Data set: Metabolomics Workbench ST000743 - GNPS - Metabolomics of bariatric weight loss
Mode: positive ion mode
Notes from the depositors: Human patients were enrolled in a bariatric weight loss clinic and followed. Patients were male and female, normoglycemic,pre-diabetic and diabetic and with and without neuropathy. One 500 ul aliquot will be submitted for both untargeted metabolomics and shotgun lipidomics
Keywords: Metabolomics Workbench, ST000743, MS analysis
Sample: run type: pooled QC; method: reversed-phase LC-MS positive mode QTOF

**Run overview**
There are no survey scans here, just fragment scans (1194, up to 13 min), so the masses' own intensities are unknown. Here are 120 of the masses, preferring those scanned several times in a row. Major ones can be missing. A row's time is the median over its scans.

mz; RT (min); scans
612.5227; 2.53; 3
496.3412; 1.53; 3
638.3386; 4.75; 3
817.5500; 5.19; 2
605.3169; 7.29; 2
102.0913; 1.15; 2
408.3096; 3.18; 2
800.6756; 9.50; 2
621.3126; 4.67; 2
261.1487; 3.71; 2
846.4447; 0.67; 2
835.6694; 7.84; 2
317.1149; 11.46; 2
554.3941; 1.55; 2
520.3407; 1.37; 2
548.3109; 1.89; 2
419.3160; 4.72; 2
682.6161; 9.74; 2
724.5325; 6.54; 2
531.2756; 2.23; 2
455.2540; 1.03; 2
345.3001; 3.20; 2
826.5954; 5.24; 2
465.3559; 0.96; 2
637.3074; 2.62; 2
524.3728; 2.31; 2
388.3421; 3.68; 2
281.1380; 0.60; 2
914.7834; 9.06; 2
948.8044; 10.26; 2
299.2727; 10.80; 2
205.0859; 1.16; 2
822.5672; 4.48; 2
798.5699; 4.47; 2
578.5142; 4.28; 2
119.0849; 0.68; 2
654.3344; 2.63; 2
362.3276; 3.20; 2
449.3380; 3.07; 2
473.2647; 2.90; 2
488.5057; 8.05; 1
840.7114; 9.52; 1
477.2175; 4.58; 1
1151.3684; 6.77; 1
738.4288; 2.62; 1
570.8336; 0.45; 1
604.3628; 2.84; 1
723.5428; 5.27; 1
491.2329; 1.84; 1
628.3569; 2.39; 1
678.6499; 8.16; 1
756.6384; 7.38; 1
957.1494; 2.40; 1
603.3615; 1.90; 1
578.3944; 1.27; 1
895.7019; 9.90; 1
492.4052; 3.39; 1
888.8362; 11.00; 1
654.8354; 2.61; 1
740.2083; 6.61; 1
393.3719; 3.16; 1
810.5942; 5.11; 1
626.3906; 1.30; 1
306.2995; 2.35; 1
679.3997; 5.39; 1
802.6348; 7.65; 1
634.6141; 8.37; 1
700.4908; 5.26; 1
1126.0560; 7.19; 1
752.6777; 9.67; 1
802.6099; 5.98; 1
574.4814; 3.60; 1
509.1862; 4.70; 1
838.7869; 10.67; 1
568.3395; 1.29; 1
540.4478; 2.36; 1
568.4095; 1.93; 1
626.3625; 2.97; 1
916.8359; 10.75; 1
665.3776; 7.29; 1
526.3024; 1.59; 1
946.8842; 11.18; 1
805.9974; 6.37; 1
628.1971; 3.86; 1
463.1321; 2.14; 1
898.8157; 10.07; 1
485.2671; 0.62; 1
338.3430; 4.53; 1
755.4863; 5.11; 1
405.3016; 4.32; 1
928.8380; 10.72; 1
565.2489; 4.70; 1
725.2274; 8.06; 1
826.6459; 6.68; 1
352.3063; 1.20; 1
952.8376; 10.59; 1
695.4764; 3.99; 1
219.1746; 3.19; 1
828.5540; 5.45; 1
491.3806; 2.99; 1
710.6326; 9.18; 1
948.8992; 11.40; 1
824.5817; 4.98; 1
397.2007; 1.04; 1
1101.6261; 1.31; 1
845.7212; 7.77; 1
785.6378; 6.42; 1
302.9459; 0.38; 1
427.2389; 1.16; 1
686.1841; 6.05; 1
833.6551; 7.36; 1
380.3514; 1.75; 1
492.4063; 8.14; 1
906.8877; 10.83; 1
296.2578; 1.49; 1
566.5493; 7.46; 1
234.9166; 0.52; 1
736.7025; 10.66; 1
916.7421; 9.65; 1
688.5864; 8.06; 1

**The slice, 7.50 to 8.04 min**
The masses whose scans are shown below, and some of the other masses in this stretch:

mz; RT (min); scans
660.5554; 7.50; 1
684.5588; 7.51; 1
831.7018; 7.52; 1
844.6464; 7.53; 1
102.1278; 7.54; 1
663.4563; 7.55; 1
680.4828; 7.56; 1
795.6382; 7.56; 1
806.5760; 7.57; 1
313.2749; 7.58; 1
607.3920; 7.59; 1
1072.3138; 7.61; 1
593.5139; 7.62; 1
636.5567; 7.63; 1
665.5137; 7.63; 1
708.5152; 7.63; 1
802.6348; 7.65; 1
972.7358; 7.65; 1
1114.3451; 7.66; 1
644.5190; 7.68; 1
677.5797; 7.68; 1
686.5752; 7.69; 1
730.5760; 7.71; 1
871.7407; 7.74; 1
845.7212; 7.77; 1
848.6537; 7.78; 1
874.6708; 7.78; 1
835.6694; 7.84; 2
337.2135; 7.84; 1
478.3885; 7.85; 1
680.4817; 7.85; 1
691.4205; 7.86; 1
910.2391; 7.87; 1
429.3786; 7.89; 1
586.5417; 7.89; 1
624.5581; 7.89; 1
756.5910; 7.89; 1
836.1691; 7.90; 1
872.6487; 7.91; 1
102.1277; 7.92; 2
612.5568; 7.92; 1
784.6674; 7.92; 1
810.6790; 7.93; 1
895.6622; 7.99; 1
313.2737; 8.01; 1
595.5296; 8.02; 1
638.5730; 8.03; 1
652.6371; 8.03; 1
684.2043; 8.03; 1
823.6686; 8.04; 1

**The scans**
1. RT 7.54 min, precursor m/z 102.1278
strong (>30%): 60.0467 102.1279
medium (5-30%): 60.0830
Best ion formula, uncertain: C6H16N+.

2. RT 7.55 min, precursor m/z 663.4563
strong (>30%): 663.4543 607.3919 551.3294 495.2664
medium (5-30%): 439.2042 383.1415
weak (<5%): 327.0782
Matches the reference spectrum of Tris(2,4-di-tert-butylphenyl)phosphate. Formula C42H63O4P, ion [M+H]+, structure CC(C)(C)c1ccc(OP(=O)(Oc2ccc(C(C)(C)C)cc2C(C)(C)C)Oc2ccc(C(C)(C)C)cc2C(C)(C)C)c(C(C)(C)C)c1. (Organic acids and derivatives > Organic phosphoric acids and derivatives).
Annotated peaks: 383.1415 = C22H24O4P+ | 439.2042 = C26H32O4P+ | 495.2664 = C30H40O4P+ | 551.3294 = C34H48O4P+ | 607.3919 = C38H56O4P+ | 663.4543 = precursor

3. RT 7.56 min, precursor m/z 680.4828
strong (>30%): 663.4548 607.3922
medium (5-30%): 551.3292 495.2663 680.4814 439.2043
Comes out with scan 2, and together they fit one molecule, C42H63O4P, as [M+H]+ there and [M+NH4]+ here. [M+NH4]+ of C42H63O4P; best candidate, uncertain: Tris(2,4-di-tert-butylphenyl)phosphate, CC(C)(C)c1ccc(OP(=O)(Oc2ccc(C(C)(C)C)cc2C(C)(C)C)Oc2ccc(C(C)(C)C)cc2C(C)(C)C)c(C(C)(C)C)c1. Likely class: Organic phosphoric acids and derivatives.
Annotated peaks: 439.2043 = C26H32O4P+ | 495.2663 = C30H40O4P+ | 551.3292 = C34H48O4P+ | 607.3922 = C38H56O4P+ | 663.4548 = C42H64O4P+ | 680.4814 = precursor
Chance of each structure for C42H63O4P [M+NH4]+: Tris(2,4-di-tert-butylphenyl)phosphate, CC(C)(C)c1ccc(OP(=O)(Oc2ccc(C(C)(C)C)cc2C(C)(C)C)Oc2ccc(C(C)(C)C)cc2C(C)(C)C)c(C(C)(C)C)c1 0.58 | tris(3,5-ditert-butylphenyl) phosphate, CC(C)(C)c1cc(OP(=O)(Oc2cc(C(C)(C)C)cc(C(C)(C)C)c2)Oc2cc(C(C)(C)C)cc(C(C)(C)C)c2)cc(C(C)(C)C)c1 0.04 | other 0.38

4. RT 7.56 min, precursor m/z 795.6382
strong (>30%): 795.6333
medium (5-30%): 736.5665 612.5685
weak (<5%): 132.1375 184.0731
The ion is C44H89N2NaO6P+.

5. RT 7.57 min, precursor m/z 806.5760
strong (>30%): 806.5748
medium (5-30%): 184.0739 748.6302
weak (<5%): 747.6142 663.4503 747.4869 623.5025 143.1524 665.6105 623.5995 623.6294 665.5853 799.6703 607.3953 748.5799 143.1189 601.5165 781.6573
Level 3: PC 38:6 | C46H80NO8P | [M+H]+.
Annotated peaks: 184.0739 = C5H15NO4P+ | 601.5165 = C39H69O4+ | 665.5853 = C45H77O3+ | 806.5748 = precursor

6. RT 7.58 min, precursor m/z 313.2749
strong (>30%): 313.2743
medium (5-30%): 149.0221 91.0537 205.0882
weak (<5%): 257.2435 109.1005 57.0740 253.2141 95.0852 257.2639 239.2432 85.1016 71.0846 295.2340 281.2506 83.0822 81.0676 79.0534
By mass alone: 109.1005 C8H13+, 95.0852 C7H11+, 91.0537 C7H7+, 85.1016 C6H13+. Possible markers: 91.0537 (benzyl or tropylium). No formula scored well. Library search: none.

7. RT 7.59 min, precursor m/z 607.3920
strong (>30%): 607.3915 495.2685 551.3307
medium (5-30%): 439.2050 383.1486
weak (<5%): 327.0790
Ion C38H56O4P+, likely [M+H]+ of C38H55O4P; structure open.
Annotated peaks: 439.2050 = C26H32O4P+ | 495.2685 = C30H40O4P+ | 551.3307 = C34H48O4P+ | 607.3915 = precursor
Chance of each structure for C38H55O4P [M+H]+: CC(C)(C)c1ccc(OP(=O)(Oc2ccc(C(C)(C)C)cc2C(C)(C)C)Oc2ccc(C(C)(C)C)cc2C(C)(C)C)cc1 (in silico) 0.16 | (2-tert-butylphenyl) bis(2,4-ditert-butylphenyl) phosphate, CC(C)(C)c1ccc(OP(=O)(Oc2ccccc2C(C)(C)C)Oc2ccc(C(C)(C)C)cc2C(C)(C)C)c(C(C)(C)C)c1 0.04 | other 0.80

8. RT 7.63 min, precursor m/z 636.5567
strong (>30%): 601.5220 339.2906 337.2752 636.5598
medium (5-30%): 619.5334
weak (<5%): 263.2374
diacylglycerol; DG 18:1_18:2; C39H70O5; [M+NH4]+. Double-bond positions are not determined.
Annotated peaks: 337.2752 = C21H37O3+ | 339.2906 = C21H39O3+ | 601.5220 = C39H69O4+ | 636.5598 = precursor

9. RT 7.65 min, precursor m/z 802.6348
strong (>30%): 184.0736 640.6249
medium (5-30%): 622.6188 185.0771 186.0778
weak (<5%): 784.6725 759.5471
PC 37:1, C45H88NO8P, [M+H]+; phosphatidylcholine by its class-specific fragments. Sum composition; the individual chains are not resolved.
Annotated peaks: 184.0736 = C5H15NO4P+ | 640.6249 = C40H82NO4+

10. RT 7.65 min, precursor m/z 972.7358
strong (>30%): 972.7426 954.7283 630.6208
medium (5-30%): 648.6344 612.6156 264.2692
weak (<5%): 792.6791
[M+H]+ of Hex2Cer 18:1;O2/24:1, C54H101NO13; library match, given at the level the spectrum supports. (dihexosylceramide).
Annotated peaks: 264.2692 = C18H34N+ | 630.6208 = C42H80NO2+ | 954.7283 = C54H100NO12+ | 972.7426 = precursor

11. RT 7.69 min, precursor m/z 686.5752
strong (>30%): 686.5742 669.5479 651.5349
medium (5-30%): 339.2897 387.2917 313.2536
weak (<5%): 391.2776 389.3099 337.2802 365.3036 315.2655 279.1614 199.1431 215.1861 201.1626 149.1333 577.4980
DG 18:1_22:5, C43H72O5, [M+NH4]+; diacylglycerol by its class-specific fragments. Chain lengths come from the fragments; sn-positions and double-bond positions are open.
Annotated peaks: 313.2536 = C22H33O+ | 339.2897 = C21H39O3+ | 365.3036 = C23H41O3+ | 651.5349 = C43H71O4+ | 669.5479 = C43H73O5+ | 686.5742 = precursor

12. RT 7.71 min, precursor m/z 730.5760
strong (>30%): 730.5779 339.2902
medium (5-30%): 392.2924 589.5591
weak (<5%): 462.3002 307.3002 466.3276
A weak lead: PE O-36:2, C41H80NO7P, [M+H]+.
Annotated peaks: 307.3002 = C21H39O+ | 339.2902 = C21H39O3+ | 392.2924 = C20H43NO4P+ | 462.3002 = C23H45NO6P+ | 730.5779 = precursor

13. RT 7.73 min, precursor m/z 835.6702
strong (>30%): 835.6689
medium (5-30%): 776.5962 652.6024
Lipid SM 42:2;O2 (C47H93N2O6P, [M+Na]+); chains and positions are not fixed.
Annotated peaks: 776.5962 = C44H84NNaO6P+ | 835.6689 = precursor

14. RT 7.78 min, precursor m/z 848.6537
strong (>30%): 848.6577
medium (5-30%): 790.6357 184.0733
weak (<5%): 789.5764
Best ion formula, uncertain: C50H91NO7P+.

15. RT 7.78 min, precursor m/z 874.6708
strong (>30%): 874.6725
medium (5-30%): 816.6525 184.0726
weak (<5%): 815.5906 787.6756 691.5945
Best ion formula, uncertain: C52H93NO7P+.

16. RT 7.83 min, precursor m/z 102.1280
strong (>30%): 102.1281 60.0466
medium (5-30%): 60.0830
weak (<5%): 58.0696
Best ion formula, uncertain: C6H16N+.

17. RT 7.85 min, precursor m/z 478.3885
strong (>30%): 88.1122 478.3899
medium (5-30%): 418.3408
Best ion formula, uncertain: C29H52NO4+. This scan alone may not settle the call.
Annotated peaks: 88.1122 = C5H14N+ | 478.3899 = precursor

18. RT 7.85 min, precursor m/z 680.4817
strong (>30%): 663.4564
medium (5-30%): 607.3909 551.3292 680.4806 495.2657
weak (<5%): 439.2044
[M+NH4]+ of C42H63O4P; best candidate, uncertain: Tris(2,4-di-tert-butylphenyl)phosphate, CC(C)(C)c1ccc(OP(=O)(Oc2ccc(C(C)(C)C)cc2C(C)(C)C)Oc2ccc(C(C)(C)C)cc2C(C)(C)C)c(C(C)(C)C)c1. Likely class: Organic phosphoric acids and derivatives.
Annotated peaks: 495.2657 = C30H40O4P+ | 551.3292 = C34H48O4P+ | 607.3909 = C38H56O4P+ | 663.4564 = C42H64O4P+ | 680.4806 = precursor
Chance of each structure for C42H63O4P [M+NH4]+: Tris(2,4-di-tert-butylphenyl)phosphate, CC(C)(C)c1ccc(OP(=O)(Oc2ccc(C(C)(C)C)cc2C(C)(C)C)Oc2ccc(C(C)(C)C)cc2C(C)(C)C)c(C(C)(C)C)c1 0.58 | other 0.42

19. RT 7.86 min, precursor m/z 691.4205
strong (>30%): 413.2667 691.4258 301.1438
Best ion formula, uncertain: C40H60NaO8+. This scan alone may not settle the call.
Annotated peaks: 301.1438 = C18H21O4+ | 691.4258 = precursor

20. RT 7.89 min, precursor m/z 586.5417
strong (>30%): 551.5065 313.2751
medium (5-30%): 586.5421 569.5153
Fragments are those of a diacylglycerol. Mass fits DG 16:0_16:0, C35H68O5, as [M+NH4]+.
Annotated peaks: 313.2751 = C19H37O3+ | 551.5065 = C35H67O4+ | 569.5153 = C35H69O5+ | 586.5421 = precursor

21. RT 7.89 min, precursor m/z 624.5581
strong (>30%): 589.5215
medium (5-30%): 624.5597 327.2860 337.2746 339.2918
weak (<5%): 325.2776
Best ion formula, uncertain: C38H74NO5+.
Annotated peaks: 337.2746 = C21H37O3+ | 589.5215 = C38H69O4+ | 624.5597 = precursor

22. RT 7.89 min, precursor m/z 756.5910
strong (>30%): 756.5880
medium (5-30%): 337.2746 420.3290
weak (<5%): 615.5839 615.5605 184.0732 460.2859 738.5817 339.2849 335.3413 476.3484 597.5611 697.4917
The ion is C43H83NO7P+. Likely class: Glycerophospholipids.
Annotated peaks: 184.0732 = C5H15NO4P+ | 337.2746 = C21H37O3+ | 476.3484 = C25H51NO5P+ | 597.5611 = C41H73O2+ | 615.5839 = C38H80O3P+ | 738.5817 = C43H81NO6P+ | 756.5880 = precursor

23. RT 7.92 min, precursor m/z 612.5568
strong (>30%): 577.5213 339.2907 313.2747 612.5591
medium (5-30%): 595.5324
Level 3: DG 16:0_18:1 | C37H70O5 | [M+NH4]+.
Annotated peaks: 313.2747 = C19H37O3+ | 339.2907 = C21H39O3+ | 577.5213 = C37H69O4+ | 595.5324 = C37H71O5+ | 612.5591 = precursor

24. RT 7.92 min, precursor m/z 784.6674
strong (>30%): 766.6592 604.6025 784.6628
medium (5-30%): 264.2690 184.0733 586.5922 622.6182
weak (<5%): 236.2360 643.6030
Ion C46H90NO8+, likely [M+H]+ of C46H89NO8; structure open. Likely class: Sphingolipids.
Annotated peaks: 264.2690 = C18H34N+ | 586.5922 = C40H76NO+ | 604.6025 = C40H78NO2+ | 766.6592 = C46H88NO7+ | 784.6628 = precursor

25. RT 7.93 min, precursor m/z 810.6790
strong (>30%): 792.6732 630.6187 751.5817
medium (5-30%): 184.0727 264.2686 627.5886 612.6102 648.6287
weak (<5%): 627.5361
A weak lead: HexCer 42:2;O2, C48H91NO8, [M+H]+.
Annotated peaks: 264.2686 = C18H34N+ | 612.6102 = C42H78NO+ | 630.6187 = C42H80NO2+ | 648.6287 = C42H82NO3+ | 792.6732 = C48H90NO7+

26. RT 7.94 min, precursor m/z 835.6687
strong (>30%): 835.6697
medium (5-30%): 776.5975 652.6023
Best ion formula, uncertain: C47H93N2NaO6P+. This scan alone may not settle the call.

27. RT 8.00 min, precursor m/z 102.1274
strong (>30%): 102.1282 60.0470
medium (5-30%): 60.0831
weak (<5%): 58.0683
Best ion formula, uncertain: C6H16N+.

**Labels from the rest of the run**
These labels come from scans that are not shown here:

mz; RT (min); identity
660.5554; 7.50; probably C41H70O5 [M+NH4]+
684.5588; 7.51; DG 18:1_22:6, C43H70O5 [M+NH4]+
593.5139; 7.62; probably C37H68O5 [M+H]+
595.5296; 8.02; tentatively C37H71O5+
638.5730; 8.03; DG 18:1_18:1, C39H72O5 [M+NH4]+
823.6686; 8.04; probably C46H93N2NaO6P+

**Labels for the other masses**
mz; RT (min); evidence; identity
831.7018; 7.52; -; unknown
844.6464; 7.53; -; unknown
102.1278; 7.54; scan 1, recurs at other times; tentatively C6H16N+ (perhaps background, or a peak's tail)
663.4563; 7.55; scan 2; putatively Tris(2,4-di-tert-butylphenyl)phosphate, C42H63O4P [M+H]+, usually a lab contaminant
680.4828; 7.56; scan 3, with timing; probably [M+NH4]+ of the molecule that gives 663.4563 (putatively Tris(2,4-di-tert-butylphenyl)phosphate), usually a lab contaminant
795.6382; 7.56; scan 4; probably C44H89N2NaO6P+
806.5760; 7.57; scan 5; PC 38:6, C46H80NO8P [M+H]+
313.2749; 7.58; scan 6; unknown
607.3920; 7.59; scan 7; probably C38H55O4P [M+H]+
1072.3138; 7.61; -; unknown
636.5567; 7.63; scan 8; DG 18:1_18:2, C39H70O5 [M+NH4]+
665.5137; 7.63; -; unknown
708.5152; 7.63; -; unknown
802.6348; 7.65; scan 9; PC 37:1, C45H88NO8P [M+H]+
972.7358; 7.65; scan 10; putatively Hex2Cer 18:1;O2/24:1, C54H101NO13 [M+H]+
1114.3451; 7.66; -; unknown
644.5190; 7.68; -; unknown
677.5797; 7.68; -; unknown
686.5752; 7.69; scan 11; DG 18:1_22:5, C43H72O5 [M+NH4]+
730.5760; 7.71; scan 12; tentatively PE O-36:2, C41H80NO7P [M+H]+
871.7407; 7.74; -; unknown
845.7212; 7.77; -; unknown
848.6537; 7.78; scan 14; tentatively C50H91NO7P+
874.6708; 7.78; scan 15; tentatively C52H93NO7P+
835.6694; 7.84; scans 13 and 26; SM 42:2;O2, C47H93N2O6P [M+Na]+
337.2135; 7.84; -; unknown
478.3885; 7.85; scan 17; tentatively C29H52NO4+
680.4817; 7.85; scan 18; tentatively Tris(2,4-di-tert-butylphenyl)phosphate, C42H63O4P [M+NH4]+, usually a lab contaminant
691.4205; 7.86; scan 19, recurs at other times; tentatively C40H60NaO8+ (perhaps background, or a peak's tail)
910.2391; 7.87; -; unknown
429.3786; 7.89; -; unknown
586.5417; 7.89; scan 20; DG 16:0_16:0, C35H68O5 [M+NH4]+
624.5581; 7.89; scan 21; tentatively C38H74NO5+
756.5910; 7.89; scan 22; C43H83NO7P+
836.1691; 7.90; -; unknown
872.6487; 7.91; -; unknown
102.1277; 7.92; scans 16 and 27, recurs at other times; tentatively C6H16N+ (perhaps background, or a peak's tail)
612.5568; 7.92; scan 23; DG 16:0_18:1, C37H70O5 [M+NH4]+
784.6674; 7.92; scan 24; probably C46H89NO8 [M+H]+
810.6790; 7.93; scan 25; tentatively HexCer 42:2;O2, C48H91NO8 [M+H]+
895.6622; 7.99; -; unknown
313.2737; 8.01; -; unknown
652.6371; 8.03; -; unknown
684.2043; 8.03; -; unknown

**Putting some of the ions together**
- At 7.55 min, 2 masses probably come from one molecule, putatively Tris(2,4-di-tert-butylphenyl)phosphate (C42H63O4P), usually a lab contaminant: 663.4563 [M+H]+ and 680.4828 [M+NH4]+.